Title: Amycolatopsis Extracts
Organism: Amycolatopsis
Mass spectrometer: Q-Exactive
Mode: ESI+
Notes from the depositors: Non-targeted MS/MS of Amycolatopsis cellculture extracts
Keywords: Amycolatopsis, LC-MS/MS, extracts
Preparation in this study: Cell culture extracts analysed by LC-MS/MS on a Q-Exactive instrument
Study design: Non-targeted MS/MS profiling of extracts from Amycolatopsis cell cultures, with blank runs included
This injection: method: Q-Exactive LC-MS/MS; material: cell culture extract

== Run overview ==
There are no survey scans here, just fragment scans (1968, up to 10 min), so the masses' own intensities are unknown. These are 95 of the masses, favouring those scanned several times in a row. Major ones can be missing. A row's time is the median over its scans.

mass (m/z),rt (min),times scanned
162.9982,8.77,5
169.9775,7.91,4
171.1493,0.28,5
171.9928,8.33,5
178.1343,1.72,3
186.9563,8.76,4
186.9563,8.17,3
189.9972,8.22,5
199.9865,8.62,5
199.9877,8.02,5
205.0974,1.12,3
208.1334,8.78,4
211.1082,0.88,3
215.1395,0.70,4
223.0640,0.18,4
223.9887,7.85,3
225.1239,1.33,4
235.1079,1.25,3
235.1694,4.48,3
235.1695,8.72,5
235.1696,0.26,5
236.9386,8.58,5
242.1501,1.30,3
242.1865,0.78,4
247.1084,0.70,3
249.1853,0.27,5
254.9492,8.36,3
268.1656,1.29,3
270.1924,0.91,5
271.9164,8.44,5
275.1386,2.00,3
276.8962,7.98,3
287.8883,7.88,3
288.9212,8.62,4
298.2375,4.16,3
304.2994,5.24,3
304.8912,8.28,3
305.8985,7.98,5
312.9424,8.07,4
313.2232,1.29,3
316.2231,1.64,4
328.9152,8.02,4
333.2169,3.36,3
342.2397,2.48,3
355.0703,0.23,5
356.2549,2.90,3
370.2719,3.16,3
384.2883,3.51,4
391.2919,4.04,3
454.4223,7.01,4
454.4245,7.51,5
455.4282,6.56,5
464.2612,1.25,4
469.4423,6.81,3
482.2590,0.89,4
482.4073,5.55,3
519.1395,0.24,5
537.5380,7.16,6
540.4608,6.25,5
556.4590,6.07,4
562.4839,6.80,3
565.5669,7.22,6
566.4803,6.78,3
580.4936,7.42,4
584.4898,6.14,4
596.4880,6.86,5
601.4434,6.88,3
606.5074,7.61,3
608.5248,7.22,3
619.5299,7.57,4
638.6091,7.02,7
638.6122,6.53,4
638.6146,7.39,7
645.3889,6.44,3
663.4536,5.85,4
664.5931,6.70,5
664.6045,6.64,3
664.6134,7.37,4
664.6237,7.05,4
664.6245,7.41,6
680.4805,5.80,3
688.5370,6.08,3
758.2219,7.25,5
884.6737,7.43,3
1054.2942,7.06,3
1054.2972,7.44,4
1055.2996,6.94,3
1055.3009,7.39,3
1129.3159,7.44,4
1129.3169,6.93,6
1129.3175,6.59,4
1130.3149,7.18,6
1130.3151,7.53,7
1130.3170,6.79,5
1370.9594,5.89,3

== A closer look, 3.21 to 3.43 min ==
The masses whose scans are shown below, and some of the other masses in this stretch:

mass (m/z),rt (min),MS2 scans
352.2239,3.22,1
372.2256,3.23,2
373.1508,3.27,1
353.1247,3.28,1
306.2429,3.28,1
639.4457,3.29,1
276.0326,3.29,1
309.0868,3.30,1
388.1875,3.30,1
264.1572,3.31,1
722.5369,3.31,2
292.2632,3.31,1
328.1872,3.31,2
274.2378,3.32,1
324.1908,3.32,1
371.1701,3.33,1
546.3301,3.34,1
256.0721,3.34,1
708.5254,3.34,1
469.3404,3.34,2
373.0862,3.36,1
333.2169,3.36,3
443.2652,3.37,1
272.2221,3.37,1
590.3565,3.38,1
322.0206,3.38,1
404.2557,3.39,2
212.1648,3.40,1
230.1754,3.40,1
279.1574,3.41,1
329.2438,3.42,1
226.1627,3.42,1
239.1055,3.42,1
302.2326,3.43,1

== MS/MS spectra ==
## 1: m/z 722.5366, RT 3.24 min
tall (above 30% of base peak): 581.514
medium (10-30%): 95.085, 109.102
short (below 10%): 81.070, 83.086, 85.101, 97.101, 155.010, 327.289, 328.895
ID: Ion formula probably C38H77NO9P+.
Peaks:
- m/z 83.086 C6H11+
- m/z 95.085 C7H11+
- m/z 97.101 C7H13+
- m/z 109.102 C8H13+
- m/z 327.289 C20H39O3+
- m/z 581.514 C36H69O5+

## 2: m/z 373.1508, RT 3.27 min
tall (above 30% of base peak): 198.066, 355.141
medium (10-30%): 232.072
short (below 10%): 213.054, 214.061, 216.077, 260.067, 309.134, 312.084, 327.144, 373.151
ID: Ion C18H21N4O5+, likely [M+H]+ of C18H20N4O5; structure open.
Peaks:
- m/z 198.066 C11H8N3O+
- m/z 216.077 C11H10N3O2+
- m/z 232.072 C11H10N3O3+
- m/z 260.067 C12H10N3O4+
- m/z 327.144 C17H19N4O3+ loss of CH2O2
- m/z 355.141 C18H19N4O4+ loss of H2O
- m/z 373.151 precursor

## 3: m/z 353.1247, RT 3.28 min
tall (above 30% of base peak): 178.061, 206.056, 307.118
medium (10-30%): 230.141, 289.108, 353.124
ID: Ion C18H17N4O4+, likely [M+H]+ of C18H16N4O4; structure open.
Peaks:
- m/z 178.061 C8H8N3O2+
- m/z 206.056 C9H8N3O3+
- m/z 289.108 C17H13N4O+ loss of CH2O2 + H2O
- m/z 307.118 C17H15N4O2+ loss of CH2O2
- m/z 353.124 precursor

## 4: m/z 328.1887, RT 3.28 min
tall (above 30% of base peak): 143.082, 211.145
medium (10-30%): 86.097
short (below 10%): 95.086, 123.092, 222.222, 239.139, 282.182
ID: Ion formula probably C15H26N3O5+.
Peaks:
- m/z 86.097 C5H12N+
- m/z 123.092 C7H11N2+
- m/z 143.082 C6H11N2O2+
- m/z 211.145 C11H19N2O2+
- m/z 239.139 C12H19N2O3+ loss of C3H7NO2
- m/z 282.182 C14H24N3O3+ loss of CH2O2

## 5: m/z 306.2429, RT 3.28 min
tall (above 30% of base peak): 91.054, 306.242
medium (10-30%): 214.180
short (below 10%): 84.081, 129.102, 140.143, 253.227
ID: Ion formula C19H32NO2+; adduct and structure open.
Peaks:
- m/z 84.081 C5H10N+
- m/z 91.054 C7H7+
- m/z 140.143 C9H18N+
- m/z 214.180 C12H24NO2+ loss of C7H8
- m/z 306.242 precursor

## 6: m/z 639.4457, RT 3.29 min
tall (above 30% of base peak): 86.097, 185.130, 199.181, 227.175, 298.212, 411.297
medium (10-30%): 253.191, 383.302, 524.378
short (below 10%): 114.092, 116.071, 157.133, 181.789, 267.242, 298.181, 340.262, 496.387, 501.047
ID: By mass alone: 116.071 C5H10NO2+, 86.097 C5H12N+.

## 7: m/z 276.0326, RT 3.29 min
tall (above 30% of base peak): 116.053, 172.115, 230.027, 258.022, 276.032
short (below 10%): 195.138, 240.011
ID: Ion C13H10NO4S+, likely [M+H]+ of C13H9NO4S; structure open.
Peaks:
- m/z 230.027 C12H8NO2S+ loss of CH2O2
- m/z 258.022 C13H8NO3S+ loss of H2O
- m/z 276.032 precursor
Structure candidates for C13H9NO4S [M+H]+, most likely first:
- 2-(2-nitrophenyl)sulfanylbenzoic acid, O=C(O)c1ccccc1Sc1ccccc1[N+](=O)[O-] 12%
- none of these 88%

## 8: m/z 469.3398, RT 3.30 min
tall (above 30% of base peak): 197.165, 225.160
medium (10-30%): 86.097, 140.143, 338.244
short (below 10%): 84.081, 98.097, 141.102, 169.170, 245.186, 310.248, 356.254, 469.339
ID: Tentative formulas, best first: C24H45N4O5+, score 0.10. By mass alone: 140.143 C9H18N+, 86.097 C5H12N+, 84.081 C5H10N+.

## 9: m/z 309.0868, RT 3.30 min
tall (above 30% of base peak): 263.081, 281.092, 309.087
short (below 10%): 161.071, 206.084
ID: Likely Flazin, O=C(O)c1cc2c([nH]c3ccccc32)c(-c2ccc(CO)o2)n1 (C17H12N2O4, [M+H]+).
Peaks:
- m/z 161.071 C9H9N2O+
- m/z 263.081 C16H11N2O2+ loss of CH2O2
- m/z 281.092 C16H13N2O3+ loss of CO
- m/z 309.087 precursor
Structure candidates for C17H12N2O4 [M+H]+, most likely first:
- Flazin, O=C(O)c1cc2c([nH]c3ccccc32)c(-c2ccc(CO)o2)n1 76%
- none of these 24%

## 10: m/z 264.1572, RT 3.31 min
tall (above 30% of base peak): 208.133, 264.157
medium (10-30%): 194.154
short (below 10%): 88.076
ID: Ion formula C13H23NNaO3+; adduct and structure open. This ion alone may not settle the call.
Peaks:
- m/z 194.154 C12H20NO+ loss of CH3NaO2
- m/z 208.133 C12H18NO2+
- m/z 264.157 precursor

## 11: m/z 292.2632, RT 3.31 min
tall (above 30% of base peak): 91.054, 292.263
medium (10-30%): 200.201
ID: Ion C19H34NO+, likely [M+H]+ of C19H33NO; structure open. Class: Benzene and substituted derivatives.
Peaks:
- m/z 91.054 C7H7+
- m/z 200.201 C12H26NO+ loss of C7H8
- m/z 292.263 precursor
Structure candidates for C19H33NO [M+H]+, most likely first:
- 12-(benzylamino)dodecan-1-ol, OCCCCCCCCCCCCNCc1ccccc1 20%
- none of these 80%

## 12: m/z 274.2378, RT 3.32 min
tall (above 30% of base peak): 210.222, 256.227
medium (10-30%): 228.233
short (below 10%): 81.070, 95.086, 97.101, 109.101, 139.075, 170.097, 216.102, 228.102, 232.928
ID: Ion C15H32NO3+; neutral C15H31NO3, RDBE 1; structure open.
Peaks:
- m/z 81.070 C6H9+
- m/z 95.086 C7H11+
- m/z 109.101 C8H13+
- m/z 210.222 C14H28N+ loss of CH2O2 + H2O
- m/z 228.233 C14H30NO+ loss of CH2O2
- m/z 256.227 C15H30NO2+ loss of H2O

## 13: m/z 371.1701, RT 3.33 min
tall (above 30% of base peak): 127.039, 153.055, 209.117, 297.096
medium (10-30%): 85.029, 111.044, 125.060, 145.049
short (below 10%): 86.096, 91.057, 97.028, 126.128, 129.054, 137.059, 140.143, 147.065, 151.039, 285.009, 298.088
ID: Ion C18H27O8+, likely [M+H]+ of C18H26O8; structure open.
Peaks:
- m/z 85.029 C4H5O2+
- m/z 97.028 C5H5O2+
- m/z 111.044 C6H7O2+
- m/z 125.060 C7H9O2+
- m/z 127.039 C6H7O3+
- m/z 129.054 C6H9O3+
- m/z 137.059 C8H9O2+
- m/z 145.049 C6H9O4+
- m/z 151.039 C8H7O3+
- m/z 153.055 C8H9O3+
- m/z 209.117 C12H17O3+
- m/z 297.096 C14H17O7+ loss of C4H10O

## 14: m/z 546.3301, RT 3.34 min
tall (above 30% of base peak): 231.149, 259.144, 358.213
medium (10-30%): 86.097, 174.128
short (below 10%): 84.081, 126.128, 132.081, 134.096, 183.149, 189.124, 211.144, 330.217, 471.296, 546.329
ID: By mass alone: 174.128 C12H16N+, 86.097 C5H12N+, 84.081 C5H10N+.

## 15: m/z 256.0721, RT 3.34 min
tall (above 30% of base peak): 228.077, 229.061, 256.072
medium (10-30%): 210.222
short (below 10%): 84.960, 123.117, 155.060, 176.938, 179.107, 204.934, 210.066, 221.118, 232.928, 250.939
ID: Ion C13H10N3O3+, likely [M+H]+ of C13H9N3O3; structure open. This scan alone may not settle the call.
Peaks:
- m/z 155.060 C10H7N2+
- m/z 210.066 C12H8N3O+ loss of CH2O2
- m/z 228.077 C12H10N3O2+ loss of CO
- m/z 229.061 C12H9N2O3+ loss of HCN
- m/z 256.072 precursor
Structure candidates for C13H9N3O3 [M+H]+, most likely first:
- 1-carbamoyl-9H-pyrido[3,4-b]indole-3-carboxylic acid, NC(=O)c1nc(C(=O)O)cc2c1[nH]c1ccccc12 44%
- none of these 56%

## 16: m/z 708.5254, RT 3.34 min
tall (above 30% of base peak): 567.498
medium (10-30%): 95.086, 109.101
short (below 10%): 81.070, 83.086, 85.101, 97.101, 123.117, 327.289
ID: Tentative formulas, best first: C37H74NO11+, score 0.74. Top candidate: [M+NH4]+ of C37H70O11. If C37H74NO11+: fragments: 567.498 C35H67O5+, 109.101 C8H13+, 97.101 C7H13+, 95.086 C7H11+, 83.086 C6H11+, 81.070 C6H9+.

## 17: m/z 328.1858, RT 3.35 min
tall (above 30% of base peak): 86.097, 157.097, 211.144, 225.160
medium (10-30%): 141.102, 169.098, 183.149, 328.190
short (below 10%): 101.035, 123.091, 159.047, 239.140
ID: Ion formula probably C15H26N3O5+. This scan alone may not settle the call.
Peaks:
- m/z 86.097 C5H12N+
- m/z 101.035 C3H5N2O2+
- m/z 141.102 C7H13N2O+
- m/z 157.097 C7H13N2O2+
- m/z 169.098 C8H13N2O2+
- m/z 183.149 C10H19N2O+
- m/z 211.144 C11H19N2O2+
- m/z 225.160 C12H21N2O2+
- m/z 239.140 C12H19N2O3+ loss of C3H7NO2
- m/z 328.190 precursor

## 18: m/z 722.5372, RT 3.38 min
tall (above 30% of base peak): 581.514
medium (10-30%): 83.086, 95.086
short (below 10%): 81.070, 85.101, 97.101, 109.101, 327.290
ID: Ion formula probably C38H77NO9P+.
Peaks:
- m/z 81.070 C6H9+
- m/z 83.086 C6H11+
- m/z 85.101 C6H13+
- m/z 95.086 C7H11+
- m/z 97.101 C7H13+
- m/z 109.101 C8H13+
- m/z 581.514 C36H69O5+

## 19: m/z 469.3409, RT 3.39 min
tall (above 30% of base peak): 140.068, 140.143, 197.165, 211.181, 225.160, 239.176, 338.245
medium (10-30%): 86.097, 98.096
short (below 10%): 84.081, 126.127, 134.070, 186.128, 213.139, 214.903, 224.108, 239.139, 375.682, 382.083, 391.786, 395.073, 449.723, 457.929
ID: Ion formula probably C27H46N2NaO3+. This ion alone may not settle the call.
Peaks:
- m/z 84.081 C5H10N+
- m/z 86.097 C5H12N+
- m/z 98.096 C6H12N+
- m/z 126.127 C8H16N+
- m/z 140.068 C5H11NNaO2+
- m/z 140.143 C9H18N+
- m/z 186.128 C13H16N+
- m/z 197.165 C11H21N2O+
- m/z 211.181 C12H23N2O+
- m/z 213.139 C14H17N2+
- m/z 224.108 C15H14NO+
- m/z 225.160 C12H21N2O2+
- m/z 239.139 C12H19N2O3+
- m/z 239.176 C13H23N2O2+
- m/z 338.245 C21H33NNaO+

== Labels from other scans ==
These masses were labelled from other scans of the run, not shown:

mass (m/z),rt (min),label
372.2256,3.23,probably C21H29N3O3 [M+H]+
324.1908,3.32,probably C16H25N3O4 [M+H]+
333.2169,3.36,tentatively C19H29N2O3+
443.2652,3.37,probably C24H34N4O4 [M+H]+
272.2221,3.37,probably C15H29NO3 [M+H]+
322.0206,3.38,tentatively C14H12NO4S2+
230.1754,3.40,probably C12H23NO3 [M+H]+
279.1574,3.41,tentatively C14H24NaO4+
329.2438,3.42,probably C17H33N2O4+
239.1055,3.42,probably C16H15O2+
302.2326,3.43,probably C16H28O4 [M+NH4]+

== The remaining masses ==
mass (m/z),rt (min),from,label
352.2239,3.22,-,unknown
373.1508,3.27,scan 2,probably C18H20N4O5 [M+H]+
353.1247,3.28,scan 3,probably C18H16N4O4 [M+H]+
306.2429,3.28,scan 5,C19H32NO2+
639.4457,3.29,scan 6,unknown
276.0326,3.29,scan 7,probably C13H9NO4S [M+H]+
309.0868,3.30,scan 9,"likely Flazin, C17H12N2O4 [M+H]+"
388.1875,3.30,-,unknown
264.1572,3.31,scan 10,probably C13H23NNaO3+
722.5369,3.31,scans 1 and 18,tentatively C38H77NO9P+
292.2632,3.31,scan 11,probably C19H33NO [M+H]+
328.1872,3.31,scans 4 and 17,tentatively C15H26N3O5+
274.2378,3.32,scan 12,C15H32NO3+
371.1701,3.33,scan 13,probably C18H26O8 [M+H]+
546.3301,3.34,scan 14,unknown
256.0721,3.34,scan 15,probably C13H9N3O3 [M+H]+
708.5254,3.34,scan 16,unknown
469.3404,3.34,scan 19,tentatively C27H46N2NaO3+
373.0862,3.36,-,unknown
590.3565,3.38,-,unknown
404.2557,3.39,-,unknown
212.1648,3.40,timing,probably [M+H-H2O]+ of the molecule that gives 230.1754 (C12H23NO3)
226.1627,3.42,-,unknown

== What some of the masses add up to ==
- At 3.40 min, 2 masses probably come from one molecule, C12H23NO3: 230.1754 [M+H]+ and 212.1648 [M+H-H2O]+.